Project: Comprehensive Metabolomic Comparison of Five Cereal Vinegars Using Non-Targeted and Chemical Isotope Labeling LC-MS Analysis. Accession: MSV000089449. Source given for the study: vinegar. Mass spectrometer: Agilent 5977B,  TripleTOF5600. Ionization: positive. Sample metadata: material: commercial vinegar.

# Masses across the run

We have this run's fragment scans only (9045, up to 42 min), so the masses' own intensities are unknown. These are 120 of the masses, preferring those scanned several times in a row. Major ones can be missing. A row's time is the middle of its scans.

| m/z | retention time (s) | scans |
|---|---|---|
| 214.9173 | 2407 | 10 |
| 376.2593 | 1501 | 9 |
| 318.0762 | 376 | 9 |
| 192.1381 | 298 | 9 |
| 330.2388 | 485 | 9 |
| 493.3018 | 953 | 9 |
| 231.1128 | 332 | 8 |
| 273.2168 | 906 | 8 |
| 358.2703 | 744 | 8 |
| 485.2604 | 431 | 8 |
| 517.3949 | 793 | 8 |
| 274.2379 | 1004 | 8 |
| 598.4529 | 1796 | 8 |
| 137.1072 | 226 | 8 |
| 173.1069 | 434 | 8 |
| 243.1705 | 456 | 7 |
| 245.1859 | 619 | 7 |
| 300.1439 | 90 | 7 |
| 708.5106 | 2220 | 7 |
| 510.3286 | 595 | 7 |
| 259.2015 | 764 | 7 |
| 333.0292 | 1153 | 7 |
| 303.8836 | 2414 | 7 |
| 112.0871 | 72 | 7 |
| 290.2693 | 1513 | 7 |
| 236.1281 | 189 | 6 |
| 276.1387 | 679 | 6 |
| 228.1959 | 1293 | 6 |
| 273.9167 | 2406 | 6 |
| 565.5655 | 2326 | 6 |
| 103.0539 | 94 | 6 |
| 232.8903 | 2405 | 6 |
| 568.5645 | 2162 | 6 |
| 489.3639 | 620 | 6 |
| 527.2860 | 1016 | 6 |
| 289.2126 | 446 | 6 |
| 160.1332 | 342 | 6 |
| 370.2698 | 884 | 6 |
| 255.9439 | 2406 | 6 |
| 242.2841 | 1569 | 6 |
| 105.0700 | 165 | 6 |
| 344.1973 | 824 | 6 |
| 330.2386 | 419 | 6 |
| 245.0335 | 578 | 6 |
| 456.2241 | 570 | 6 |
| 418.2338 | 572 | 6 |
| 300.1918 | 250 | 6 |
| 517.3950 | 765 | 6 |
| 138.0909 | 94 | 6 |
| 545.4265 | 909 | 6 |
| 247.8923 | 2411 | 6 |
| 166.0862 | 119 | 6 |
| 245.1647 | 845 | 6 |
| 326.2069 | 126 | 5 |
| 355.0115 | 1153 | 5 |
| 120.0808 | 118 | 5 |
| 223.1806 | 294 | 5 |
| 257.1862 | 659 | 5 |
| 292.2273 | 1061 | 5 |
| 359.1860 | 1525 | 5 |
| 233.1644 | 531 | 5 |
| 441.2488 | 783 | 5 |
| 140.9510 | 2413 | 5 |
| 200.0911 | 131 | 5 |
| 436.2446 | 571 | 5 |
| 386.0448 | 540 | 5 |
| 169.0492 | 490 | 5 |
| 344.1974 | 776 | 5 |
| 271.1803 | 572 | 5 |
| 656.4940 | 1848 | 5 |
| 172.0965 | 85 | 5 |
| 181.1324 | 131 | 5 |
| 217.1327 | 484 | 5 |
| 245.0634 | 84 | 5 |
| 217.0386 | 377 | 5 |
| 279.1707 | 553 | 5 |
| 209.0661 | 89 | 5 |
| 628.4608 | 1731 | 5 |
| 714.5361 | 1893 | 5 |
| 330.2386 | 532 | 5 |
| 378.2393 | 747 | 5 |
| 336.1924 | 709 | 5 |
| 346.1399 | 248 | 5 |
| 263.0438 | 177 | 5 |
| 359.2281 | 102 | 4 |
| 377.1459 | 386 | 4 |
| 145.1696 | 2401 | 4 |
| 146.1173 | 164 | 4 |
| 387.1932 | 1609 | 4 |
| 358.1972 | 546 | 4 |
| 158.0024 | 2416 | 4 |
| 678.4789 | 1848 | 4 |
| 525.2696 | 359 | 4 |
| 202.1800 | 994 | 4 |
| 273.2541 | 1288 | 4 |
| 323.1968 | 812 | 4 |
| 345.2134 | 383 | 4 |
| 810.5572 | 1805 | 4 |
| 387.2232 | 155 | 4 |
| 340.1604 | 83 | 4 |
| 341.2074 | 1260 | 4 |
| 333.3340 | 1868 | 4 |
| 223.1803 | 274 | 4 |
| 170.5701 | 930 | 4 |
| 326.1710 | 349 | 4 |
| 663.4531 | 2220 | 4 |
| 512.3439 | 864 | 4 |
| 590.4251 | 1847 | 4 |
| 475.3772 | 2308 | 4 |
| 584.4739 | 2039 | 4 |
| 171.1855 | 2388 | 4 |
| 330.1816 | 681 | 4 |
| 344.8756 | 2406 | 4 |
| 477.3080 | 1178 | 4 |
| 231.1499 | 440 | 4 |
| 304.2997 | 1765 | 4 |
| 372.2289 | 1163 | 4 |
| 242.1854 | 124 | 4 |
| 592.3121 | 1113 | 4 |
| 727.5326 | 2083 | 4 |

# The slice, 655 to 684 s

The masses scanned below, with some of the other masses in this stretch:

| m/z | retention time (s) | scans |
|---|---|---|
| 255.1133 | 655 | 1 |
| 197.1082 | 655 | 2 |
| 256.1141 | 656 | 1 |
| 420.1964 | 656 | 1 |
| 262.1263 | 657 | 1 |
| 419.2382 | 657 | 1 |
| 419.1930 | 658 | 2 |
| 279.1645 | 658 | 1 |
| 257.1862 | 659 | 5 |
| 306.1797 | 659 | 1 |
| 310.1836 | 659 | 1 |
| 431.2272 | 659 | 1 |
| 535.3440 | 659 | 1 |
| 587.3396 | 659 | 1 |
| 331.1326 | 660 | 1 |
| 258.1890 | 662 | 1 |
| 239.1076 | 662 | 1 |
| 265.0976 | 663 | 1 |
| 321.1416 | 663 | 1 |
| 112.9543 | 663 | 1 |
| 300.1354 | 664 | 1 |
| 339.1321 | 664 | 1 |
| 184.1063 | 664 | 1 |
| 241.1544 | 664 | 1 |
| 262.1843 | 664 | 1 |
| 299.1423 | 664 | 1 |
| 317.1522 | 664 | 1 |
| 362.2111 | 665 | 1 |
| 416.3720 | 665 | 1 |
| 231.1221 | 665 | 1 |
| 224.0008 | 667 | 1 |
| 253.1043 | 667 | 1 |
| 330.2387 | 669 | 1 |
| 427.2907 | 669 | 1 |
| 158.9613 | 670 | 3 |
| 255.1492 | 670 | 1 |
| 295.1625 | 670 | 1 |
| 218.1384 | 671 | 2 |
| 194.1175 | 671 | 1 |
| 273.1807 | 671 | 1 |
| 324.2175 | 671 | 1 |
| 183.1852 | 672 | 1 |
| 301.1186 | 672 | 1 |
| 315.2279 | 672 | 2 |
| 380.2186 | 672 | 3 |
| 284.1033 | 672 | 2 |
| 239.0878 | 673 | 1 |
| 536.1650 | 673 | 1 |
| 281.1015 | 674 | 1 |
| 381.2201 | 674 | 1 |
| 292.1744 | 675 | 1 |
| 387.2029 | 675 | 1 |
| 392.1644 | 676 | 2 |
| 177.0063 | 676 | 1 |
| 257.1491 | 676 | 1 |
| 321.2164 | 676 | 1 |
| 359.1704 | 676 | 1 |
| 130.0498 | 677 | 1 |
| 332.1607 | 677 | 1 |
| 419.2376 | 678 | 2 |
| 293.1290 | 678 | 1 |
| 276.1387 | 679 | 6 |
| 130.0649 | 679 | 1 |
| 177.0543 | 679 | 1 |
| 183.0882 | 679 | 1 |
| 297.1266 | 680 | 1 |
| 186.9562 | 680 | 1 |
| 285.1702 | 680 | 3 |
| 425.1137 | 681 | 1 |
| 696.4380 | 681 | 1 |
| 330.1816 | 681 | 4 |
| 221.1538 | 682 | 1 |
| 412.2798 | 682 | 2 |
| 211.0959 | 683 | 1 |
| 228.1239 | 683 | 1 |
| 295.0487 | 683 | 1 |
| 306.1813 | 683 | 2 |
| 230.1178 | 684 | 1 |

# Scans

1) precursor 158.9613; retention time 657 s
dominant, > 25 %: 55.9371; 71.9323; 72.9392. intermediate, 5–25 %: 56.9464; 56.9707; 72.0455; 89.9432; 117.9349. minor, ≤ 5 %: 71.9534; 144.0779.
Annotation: Reads as salt cluster ion.

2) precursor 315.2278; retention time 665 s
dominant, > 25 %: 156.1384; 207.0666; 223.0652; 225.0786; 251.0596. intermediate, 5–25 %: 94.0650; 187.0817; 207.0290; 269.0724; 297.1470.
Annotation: Ion formula probably C16H31N2O4+. Some main peaks are unassigned, so the spectrum may be mixed.

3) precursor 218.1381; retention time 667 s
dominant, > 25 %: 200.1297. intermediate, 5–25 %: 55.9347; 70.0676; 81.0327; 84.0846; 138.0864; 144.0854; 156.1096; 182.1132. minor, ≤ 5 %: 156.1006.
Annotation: Ion formula probably C10H20NO4+. This spectrum alone may not be enough to confirm it.
Peaks:
m/z 81.0327 C5H5O+
m/z 200.1297 C10H18NO3+ (H2O lost)

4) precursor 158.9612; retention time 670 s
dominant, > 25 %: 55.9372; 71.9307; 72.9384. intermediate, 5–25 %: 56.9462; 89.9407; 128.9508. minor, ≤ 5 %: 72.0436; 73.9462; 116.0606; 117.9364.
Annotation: Reads as inorganic or metal-containing ion.

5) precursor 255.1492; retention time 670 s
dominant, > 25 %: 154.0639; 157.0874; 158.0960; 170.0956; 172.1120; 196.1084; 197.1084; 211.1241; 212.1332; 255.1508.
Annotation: Low-mass fragments fit 172.1120 C12H14N+.

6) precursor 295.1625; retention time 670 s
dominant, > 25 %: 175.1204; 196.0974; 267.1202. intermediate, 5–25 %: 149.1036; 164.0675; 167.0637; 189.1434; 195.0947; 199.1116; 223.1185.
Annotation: Ion formula probably C13H24N2NaO4+. A better scan would help confirm this.

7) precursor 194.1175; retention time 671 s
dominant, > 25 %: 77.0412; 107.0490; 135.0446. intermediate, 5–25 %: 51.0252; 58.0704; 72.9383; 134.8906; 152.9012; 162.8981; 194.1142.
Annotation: Ion formula probably C11H16NO2+. Another ion of the same compound would help confirm this.
Peaks:
m/z 107.0490 C7H7O+ (C4H9NO lost)
m/z 135.0446 C8H7O2+ (C3H9N lost)

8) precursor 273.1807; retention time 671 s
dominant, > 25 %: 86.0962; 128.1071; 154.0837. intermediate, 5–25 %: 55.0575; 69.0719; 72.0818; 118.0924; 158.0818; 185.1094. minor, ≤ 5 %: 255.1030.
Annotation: C13H25N2O4+; most likely C13H24N2O4 as [M+H]+. No structure assigned. Class: Carboxylic acids and derivatives.
Structure candidates for C13H24N2O4 [M+H]+, most likely first:
0.27 CC(=O)NC(CC(C)C)C(=O)NC(C(=O)O)C(C)C
0.06 2-(6-acetamidohexanoylamino)pentanoic acid, CCCC(NC(=O)CCCCCNC(C)=O)C(=O)O
0.67 not listed
Peaks:
m/z 72.0818 C4H10N+
m/z 86.0962 C5H12N+ (C8H13NO4 lost)
m/z 128.1071 C7H14NO+ (C6H11NO3 lost)
m/z 158.0818 C7H12NO3+ (C6H13NO lost)

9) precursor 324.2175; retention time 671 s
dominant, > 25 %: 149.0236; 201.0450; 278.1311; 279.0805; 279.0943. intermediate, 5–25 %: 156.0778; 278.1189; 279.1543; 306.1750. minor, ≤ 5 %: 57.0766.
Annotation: C18H30NO4+; most likely C18H26O4 as [M+NH4]+. No structure assigned.

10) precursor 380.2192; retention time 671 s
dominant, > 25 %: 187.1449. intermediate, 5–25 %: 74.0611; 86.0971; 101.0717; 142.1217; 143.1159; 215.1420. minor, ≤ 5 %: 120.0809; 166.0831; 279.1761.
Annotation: [M+H]+ of C19H29N3O5; a weak lead is Thr-Ile-Phe, CCC(C)C(NC(=O)C(N)C(C)O)C(=O)NC(Cc1ccccc1)C(=O)O or something close to it. Class: Polypeptides.
Structure candidates for C19H29N3O5 [M+H]+, most likely first:
0.43 Thr-Ile-Phe, CCC(C)C(NC(=O)C(N)C(C)O)C(=O)NC(Cc1ccccc1)C(=O)O
0.07 Thr-Leu-Phe, CC(C)CC(NC(=O)C(N)C(C)O)C(=O)NC(Cc1ccccc1)C(=O)O
0.50 not listed
Peaks:
m/z 74.0611 C3H8NO+
m/z 86.0971 C5H12N+
m/z 101.0717 C4H9N2O+
m/z 120.0809 C8H10N+
m/z 187.1449 C9H19N2O2+ (C10H11NO3 lost)

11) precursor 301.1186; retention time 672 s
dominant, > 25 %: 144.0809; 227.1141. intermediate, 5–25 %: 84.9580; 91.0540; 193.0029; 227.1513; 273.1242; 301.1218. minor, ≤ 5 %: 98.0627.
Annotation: Ion formula probably C16H17N2O4+.
Peaks:
m/z 91.0540 C7H7+
m/z 144.0809 C10H10N+ (C6H7NO4 lost)
m/z 273.1242 C15H17N2O3+ (CO lost)
m/z 301.1218 C16H17N2O4+ precursor

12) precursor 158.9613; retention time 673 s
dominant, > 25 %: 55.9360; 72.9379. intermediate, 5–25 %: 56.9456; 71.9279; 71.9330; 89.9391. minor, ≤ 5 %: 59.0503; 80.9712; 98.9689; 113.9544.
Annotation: Reads as salt cluster ion.

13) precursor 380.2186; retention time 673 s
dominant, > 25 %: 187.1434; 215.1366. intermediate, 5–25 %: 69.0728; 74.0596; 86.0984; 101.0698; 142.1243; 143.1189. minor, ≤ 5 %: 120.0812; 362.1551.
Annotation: Low-mass fragments fit 143.1189 C7H15N2O+, 74.0596 C3H8NO+.

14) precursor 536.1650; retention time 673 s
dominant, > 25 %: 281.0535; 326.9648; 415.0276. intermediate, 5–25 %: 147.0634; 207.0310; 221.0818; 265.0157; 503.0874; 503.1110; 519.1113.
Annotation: Reads as siloxane background ion.

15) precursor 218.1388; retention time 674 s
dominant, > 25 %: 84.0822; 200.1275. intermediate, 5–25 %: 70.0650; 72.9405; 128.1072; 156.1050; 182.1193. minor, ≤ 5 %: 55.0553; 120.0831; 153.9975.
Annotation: Ion formula probably C10H20NO4+. This spectrum alone may not be enough to confirm it.
Peaks:
m/z 70.0650 C4H8N+ (C6H12O4 lost)
m/z 128.1072 C7H14NO+ (C3H6O3 lost)
m/z 200.1275 C10H18NO3+ (H2O lost)

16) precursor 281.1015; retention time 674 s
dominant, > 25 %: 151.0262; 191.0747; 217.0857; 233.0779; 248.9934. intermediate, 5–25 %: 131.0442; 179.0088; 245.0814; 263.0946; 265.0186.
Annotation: Mass differences fit 2 H2O to 245.0814, CH2O2 + H2O to 217.0857.

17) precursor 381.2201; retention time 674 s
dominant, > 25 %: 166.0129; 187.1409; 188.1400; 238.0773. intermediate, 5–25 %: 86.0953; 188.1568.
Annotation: [M+H]+ of C19H29N3O5; a weak lead is Thr-Ile-Phe, CCC(C)C(NC(=O)C(N)C(C)O)C(=O)NC(Cc1ccccc1)C(=O)O or something close to it. Class: Polypeptides. What was isolated is the M+1 isotope of that ion.

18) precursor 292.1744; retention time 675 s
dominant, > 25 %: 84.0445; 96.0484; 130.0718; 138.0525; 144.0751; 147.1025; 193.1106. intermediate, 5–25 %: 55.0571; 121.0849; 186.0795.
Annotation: C13H26NO6+; most likely C13H25NO6 as [M+H]+. No structure assigned. Class: Organooxygen compounds.
Structure candidates for C13H25NO6 [M+H]+, most likely first:
0.17 CCCC(C)OC1OC(CO)C(O)C(O)C1NC(C)=O
0.15 CCCCCOC1OC(CO)C(O)C(O)C1NC(C)=O
0.12 CC(=O)NC1C(OCC(C)(C)C)OC(CO)C(O)C1O
0.12 CCC(C)(C)OC1OC(CO)C(O)C(O)C1NC(C)=O
0.07 CC(=O)NC1C(OCCC(C)C)OC(CO)C(O)C1O
0.37 not listed
Peaks:
m/z 84.0445 C4H6NO+
m/z 147.1025 C7H15O3+ (C6H11NO3 lost)
m/z 193.1106 C11H15NO2+•

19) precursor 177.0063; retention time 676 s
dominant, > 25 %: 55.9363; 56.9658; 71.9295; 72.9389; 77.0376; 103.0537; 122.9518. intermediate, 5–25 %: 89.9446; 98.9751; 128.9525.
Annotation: Reads as inorganic or metal-containing ion.

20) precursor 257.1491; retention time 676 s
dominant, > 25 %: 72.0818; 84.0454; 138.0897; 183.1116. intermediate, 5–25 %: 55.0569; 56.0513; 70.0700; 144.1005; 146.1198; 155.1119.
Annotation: Ion formula probably C12H21N2O4+. This spectrum alone may not be enough to confirm it.

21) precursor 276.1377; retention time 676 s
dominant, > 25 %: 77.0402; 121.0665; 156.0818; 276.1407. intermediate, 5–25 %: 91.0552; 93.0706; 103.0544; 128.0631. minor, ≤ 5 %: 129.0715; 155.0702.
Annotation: Low-mass fragments fit 156.0818 C11H10N+, 103.0544 C8H7+, 93.0706 C7H9+, 91.0552 C7H7+. Possible markers: 91.0552 (benzyl or tropylium).

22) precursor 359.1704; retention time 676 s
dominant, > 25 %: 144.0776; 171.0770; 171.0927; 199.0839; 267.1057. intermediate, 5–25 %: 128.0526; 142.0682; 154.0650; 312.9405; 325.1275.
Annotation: C18H23N4O4+; most likely C18H22N4O4 as [M+H]+. No structure assigned.
Structure candidates for C18H22N4O4 [M+H]+, most likely first:
0.46 COCCNC(=O)CC1NC(=O)N(CCc2c[nH]c3ccccc23)C1=O
0.54 not listed
Peaks:
m/z 144.0776 C5H10N3O2+
m/z 154.0650 C11H8N+
m/z 171.0770 C7H11N2O3+ (C11H12N2O lost)
m/z 171.0927 C11H11N2+ (C7H12N2O4 lost)
m/z 199.0839 C7H11N4O3+ (C11H12O lost)

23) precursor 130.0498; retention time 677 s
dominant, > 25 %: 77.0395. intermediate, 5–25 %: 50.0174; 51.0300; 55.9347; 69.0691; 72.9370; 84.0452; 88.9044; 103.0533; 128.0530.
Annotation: Ion formula C5H8NO3+; adduct and structure open. Some main peaks are unassigned, so the spectrum may be mixed.

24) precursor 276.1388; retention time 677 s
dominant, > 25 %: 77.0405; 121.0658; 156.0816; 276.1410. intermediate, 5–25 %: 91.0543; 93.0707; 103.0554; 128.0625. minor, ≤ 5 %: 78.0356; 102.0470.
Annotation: C19H18NO+; most likely C19H18NO as [M]+. No structure assigned. Class: Pyridines and derivatives.
Peaks:
m/z 91.0543 C7H7+ (C12H11NO lost)
m/z 93.0707 C7H9+ (C12H9NO lost)
m/z 103.0554 C8H7+ (C11H11NO lost)
m/z 121.0658 C8H9O+ (C11H9N lost)
m/z 156.0816 C11H10N+ (C8H8O lost)
m/z 276.1410 C19H18NO+ precursor

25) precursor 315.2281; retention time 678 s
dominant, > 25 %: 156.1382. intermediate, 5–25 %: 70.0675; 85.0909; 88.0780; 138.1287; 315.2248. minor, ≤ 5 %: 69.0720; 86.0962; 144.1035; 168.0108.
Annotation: Formula candidates: C16H31N2O4+ 0.34. Low-mass fragments fit 138.1287 C9H16N+.

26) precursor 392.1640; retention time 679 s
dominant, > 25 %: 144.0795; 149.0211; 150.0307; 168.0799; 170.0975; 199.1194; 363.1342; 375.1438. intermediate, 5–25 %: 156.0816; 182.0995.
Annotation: Low-mass fragments fit 170.0975 C12H12N+, 156.0816 C11H10N+.

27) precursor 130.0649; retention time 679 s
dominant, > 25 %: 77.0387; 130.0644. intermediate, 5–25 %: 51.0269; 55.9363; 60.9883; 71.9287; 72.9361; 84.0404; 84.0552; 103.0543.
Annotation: Ion formula C9H8N+; adduct and structure open.

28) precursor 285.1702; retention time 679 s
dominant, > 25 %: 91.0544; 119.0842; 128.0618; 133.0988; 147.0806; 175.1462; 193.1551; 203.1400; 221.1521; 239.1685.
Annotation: Low-mass fragments fit 91.0544 C7H7+. Possible markers: 91.0544 (benzyl or tropylium).

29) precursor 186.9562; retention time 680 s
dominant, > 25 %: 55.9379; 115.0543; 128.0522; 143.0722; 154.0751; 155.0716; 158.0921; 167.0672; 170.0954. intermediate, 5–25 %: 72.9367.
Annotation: Unassigned.

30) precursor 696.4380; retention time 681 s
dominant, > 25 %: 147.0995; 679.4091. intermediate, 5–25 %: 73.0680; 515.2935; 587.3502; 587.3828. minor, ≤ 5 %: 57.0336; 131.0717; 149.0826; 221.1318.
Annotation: Formula candidates: C43H58N3O5+ 0.15.

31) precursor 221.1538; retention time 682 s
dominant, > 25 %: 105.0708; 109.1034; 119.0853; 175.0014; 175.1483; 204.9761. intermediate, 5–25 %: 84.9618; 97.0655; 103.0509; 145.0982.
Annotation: C14H21O2+; most likely C14H20O2 as [M+H]+. No structure assigned.
Structure candidates for C14H20O2 [M+H]+, most likely first:
0.14 2-Phenylethyl hexanoate, CCCCCC(=O)OCCc1ccccc1
0.05 Oblongolide, CC1CCC2C(C=CC3COC(=O)C32C)C1
0.81 not listed
Peaks:
m/z 97.0655 C6H9O+ (C8H12O lost)
m/z 105.0708 C8H9+ (C6H12O2 lost)
m/z 119.0853 C9H11+ (C5H10O2 lost)
m/z 175.1483 C13H19+ (CH2O2 lost)

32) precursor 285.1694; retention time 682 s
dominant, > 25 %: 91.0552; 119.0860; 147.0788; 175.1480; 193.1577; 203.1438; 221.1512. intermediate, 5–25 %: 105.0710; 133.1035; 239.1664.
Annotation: Formula candidates: C15H25O5+ 0.79. The first would be C15H24O5 as [M+H]+. If C15H25O5+: fragments: 203.1438 C14H19O+, 193.1577 C13H21O+, 175.1480 C13H19+, 119.0860 C9H11+, 105.0710 C8H9+, 91.0552 C7H7+.

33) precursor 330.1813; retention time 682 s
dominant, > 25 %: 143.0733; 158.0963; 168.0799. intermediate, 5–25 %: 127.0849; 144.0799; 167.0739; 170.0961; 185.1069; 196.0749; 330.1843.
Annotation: C18H24N3O3+; most likely C18H23N3O3 as [M+H]+. No structure assigned.
Structure candidates for C18H23N3O3 [M+H]+, most likely first:
0.13 CC1NC(C(=O)NC(C(=O)O)C(C)C)Cc2c1[nH]c1ccccc21 (in silico)
0.87 not listed
Peaks:
m/z 143.0733 C10H9N+•
m/z 144.0799 C10H10N+ (C8H14N2O3 lost)
m/z 158.0963 C11H12N+ (C7H12N2O3 lost)
m/z 168.0799 C12H10N+ (C6H14N2O3 lost)
m/z 170.0961 C12H12N+ (C6H12N2O3 lost)
m/z 185.1069 C12H13N2+ (C6H11NO3 lost)
m/z 196.0749 C13H10NO+ (C5H14N2O2 lost)
m/z 330.1843 C18H24N3O3+ precursor

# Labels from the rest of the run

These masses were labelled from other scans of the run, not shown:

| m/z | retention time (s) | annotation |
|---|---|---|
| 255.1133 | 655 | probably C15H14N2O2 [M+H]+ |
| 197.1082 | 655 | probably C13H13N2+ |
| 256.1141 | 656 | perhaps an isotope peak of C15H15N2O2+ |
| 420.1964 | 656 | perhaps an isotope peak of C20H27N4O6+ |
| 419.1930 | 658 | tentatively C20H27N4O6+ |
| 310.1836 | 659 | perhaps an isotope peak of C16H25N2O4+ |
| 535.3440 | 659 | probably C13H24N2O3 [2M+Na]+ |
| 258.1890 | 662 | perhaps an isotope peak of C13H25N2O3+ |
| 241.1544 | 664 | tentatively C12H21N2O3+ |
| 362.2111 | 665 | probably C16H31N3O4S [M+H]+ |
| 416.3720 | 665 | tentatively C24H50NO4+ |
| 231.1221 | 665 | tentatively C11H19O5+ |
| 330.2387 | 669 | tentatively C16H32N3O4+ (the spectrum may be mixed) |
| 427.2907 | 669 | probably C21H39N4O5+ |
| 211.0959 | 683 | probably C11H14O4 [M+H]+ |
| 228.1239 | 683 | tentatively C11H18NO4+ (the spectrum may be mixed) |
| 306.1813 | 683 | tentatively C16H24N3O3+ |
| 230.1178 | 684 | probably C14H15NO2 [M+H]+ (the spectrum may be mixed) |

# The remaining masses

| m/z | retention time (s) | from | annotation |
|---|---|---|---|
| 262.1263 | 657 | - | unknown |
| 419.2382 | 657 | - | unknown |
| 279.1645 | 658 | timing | probably [M+Na]+ of the molecule that gives 535.3440 (C13H24N2O3) |
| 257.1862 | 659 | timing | probably [M+H]+ of the molecule that gives 535.3440 (C13H24N2O3) |
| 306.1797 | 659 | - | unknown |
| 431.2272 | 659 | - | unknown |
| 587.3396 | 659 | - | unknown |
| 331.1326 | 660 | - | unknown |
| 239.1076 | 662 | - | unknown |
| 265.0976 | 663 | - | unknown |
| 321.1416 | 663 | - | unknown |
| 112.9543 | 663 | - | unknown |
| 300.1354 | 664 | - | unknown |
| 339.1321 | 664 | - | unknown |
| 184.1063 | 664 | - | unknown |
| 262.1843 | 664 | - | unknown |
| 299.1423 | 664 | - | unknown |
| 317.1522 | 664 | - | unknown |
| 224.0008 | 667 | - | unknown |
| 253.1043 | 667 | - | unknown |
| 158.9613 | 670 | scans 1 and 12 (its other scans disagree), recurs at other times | probably a salt cluster ion (perhaps background, or a peak's tail) |
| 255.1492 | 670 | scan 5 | unknown |
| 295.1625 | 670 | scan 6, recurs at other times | tentatively C13H24N2NaO4+ (perhaps background, or a peak's tail) |
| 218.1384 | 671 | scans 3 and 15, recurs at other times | tentatively C10H20NO4+ (perhaps background, or a peak's tail) |
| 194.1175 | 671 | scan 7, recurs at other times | tentatively C11H16NO2+ (perhaps background, or a peak's tail) |
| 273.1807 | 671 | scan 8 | probably C13H24N2O4 [M+H]+ |
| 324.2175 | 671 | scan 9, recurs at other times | probably C18H26O4 [M+NH4]+ (perhaps background, or a peak's tail) |
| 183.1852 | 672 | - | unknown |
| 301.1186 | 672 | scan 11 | tentatively C16H17N2O4+ |
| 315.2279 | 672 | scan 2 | tentatively C16H31N2O4+ (the spectrum may be mixed) |
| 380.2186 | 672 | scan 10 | tentatively Thr-Ile-Phe or an isomer, C19H29N3O5 [M+H]+ |
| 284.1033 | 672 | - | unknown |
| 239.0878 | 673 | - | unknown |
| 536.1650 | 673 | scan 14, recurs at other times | probably a siloxane background ion (perhaps background, or a peak's tail) |
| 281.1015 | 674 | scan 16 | unknown |
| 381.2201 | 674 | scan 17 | perhaps an isotope peak of C19H30N3O5+ |
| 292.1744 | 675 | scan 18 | probably C13H25NO6 [M+H]+ |
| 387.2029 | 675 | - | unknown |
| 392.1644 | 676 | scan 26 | unknown |
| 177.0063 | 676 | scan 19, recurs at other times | probably an inorganic or metal-containing ion (perhaps background, or a peak's tail) |
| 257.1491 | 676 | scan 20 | tentatively C12H21N2O4+ |
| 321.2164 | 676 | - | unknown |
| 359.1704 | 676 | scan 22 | probably C18H22N4O4 [M+H]+ |
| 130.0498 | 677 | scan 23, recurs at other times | probably C5H8NO3+ (the spectrum may be mixed) (perhaps background, or a peak's tail) |
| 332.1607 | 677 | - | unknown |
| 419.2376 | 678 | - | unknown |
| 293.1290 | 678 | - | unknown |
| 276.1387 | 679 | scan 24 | probably C19H18NO [M]+ |
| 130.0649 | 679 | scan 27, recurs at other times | probably C9H8N+ (perhaps background, or a peak's tail) |
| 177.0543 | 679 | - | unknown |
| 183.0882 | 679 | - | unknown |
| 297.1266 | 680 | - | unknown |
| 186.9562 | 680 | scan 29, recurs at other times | unknown (perhaps background, or a peak's tail) |
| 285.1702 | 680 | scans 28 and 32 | unknown |
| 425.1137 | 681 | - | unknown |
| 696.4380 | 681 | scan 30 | unknown |
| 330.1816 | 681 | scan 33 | probably C18H23N3O3 [M+H]+ |
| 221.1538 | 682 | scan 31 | probably C14H20O2 [M+H]+ |
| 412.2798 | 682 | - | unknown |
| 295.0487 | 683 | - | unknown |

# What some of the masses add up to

- At 659 s, 3 masses probably come from one molecule, C13H24N2O3: 535.3440 [2M+Na]+, 257.1862 [M+H]+ and 279.1645 [M+Na]+.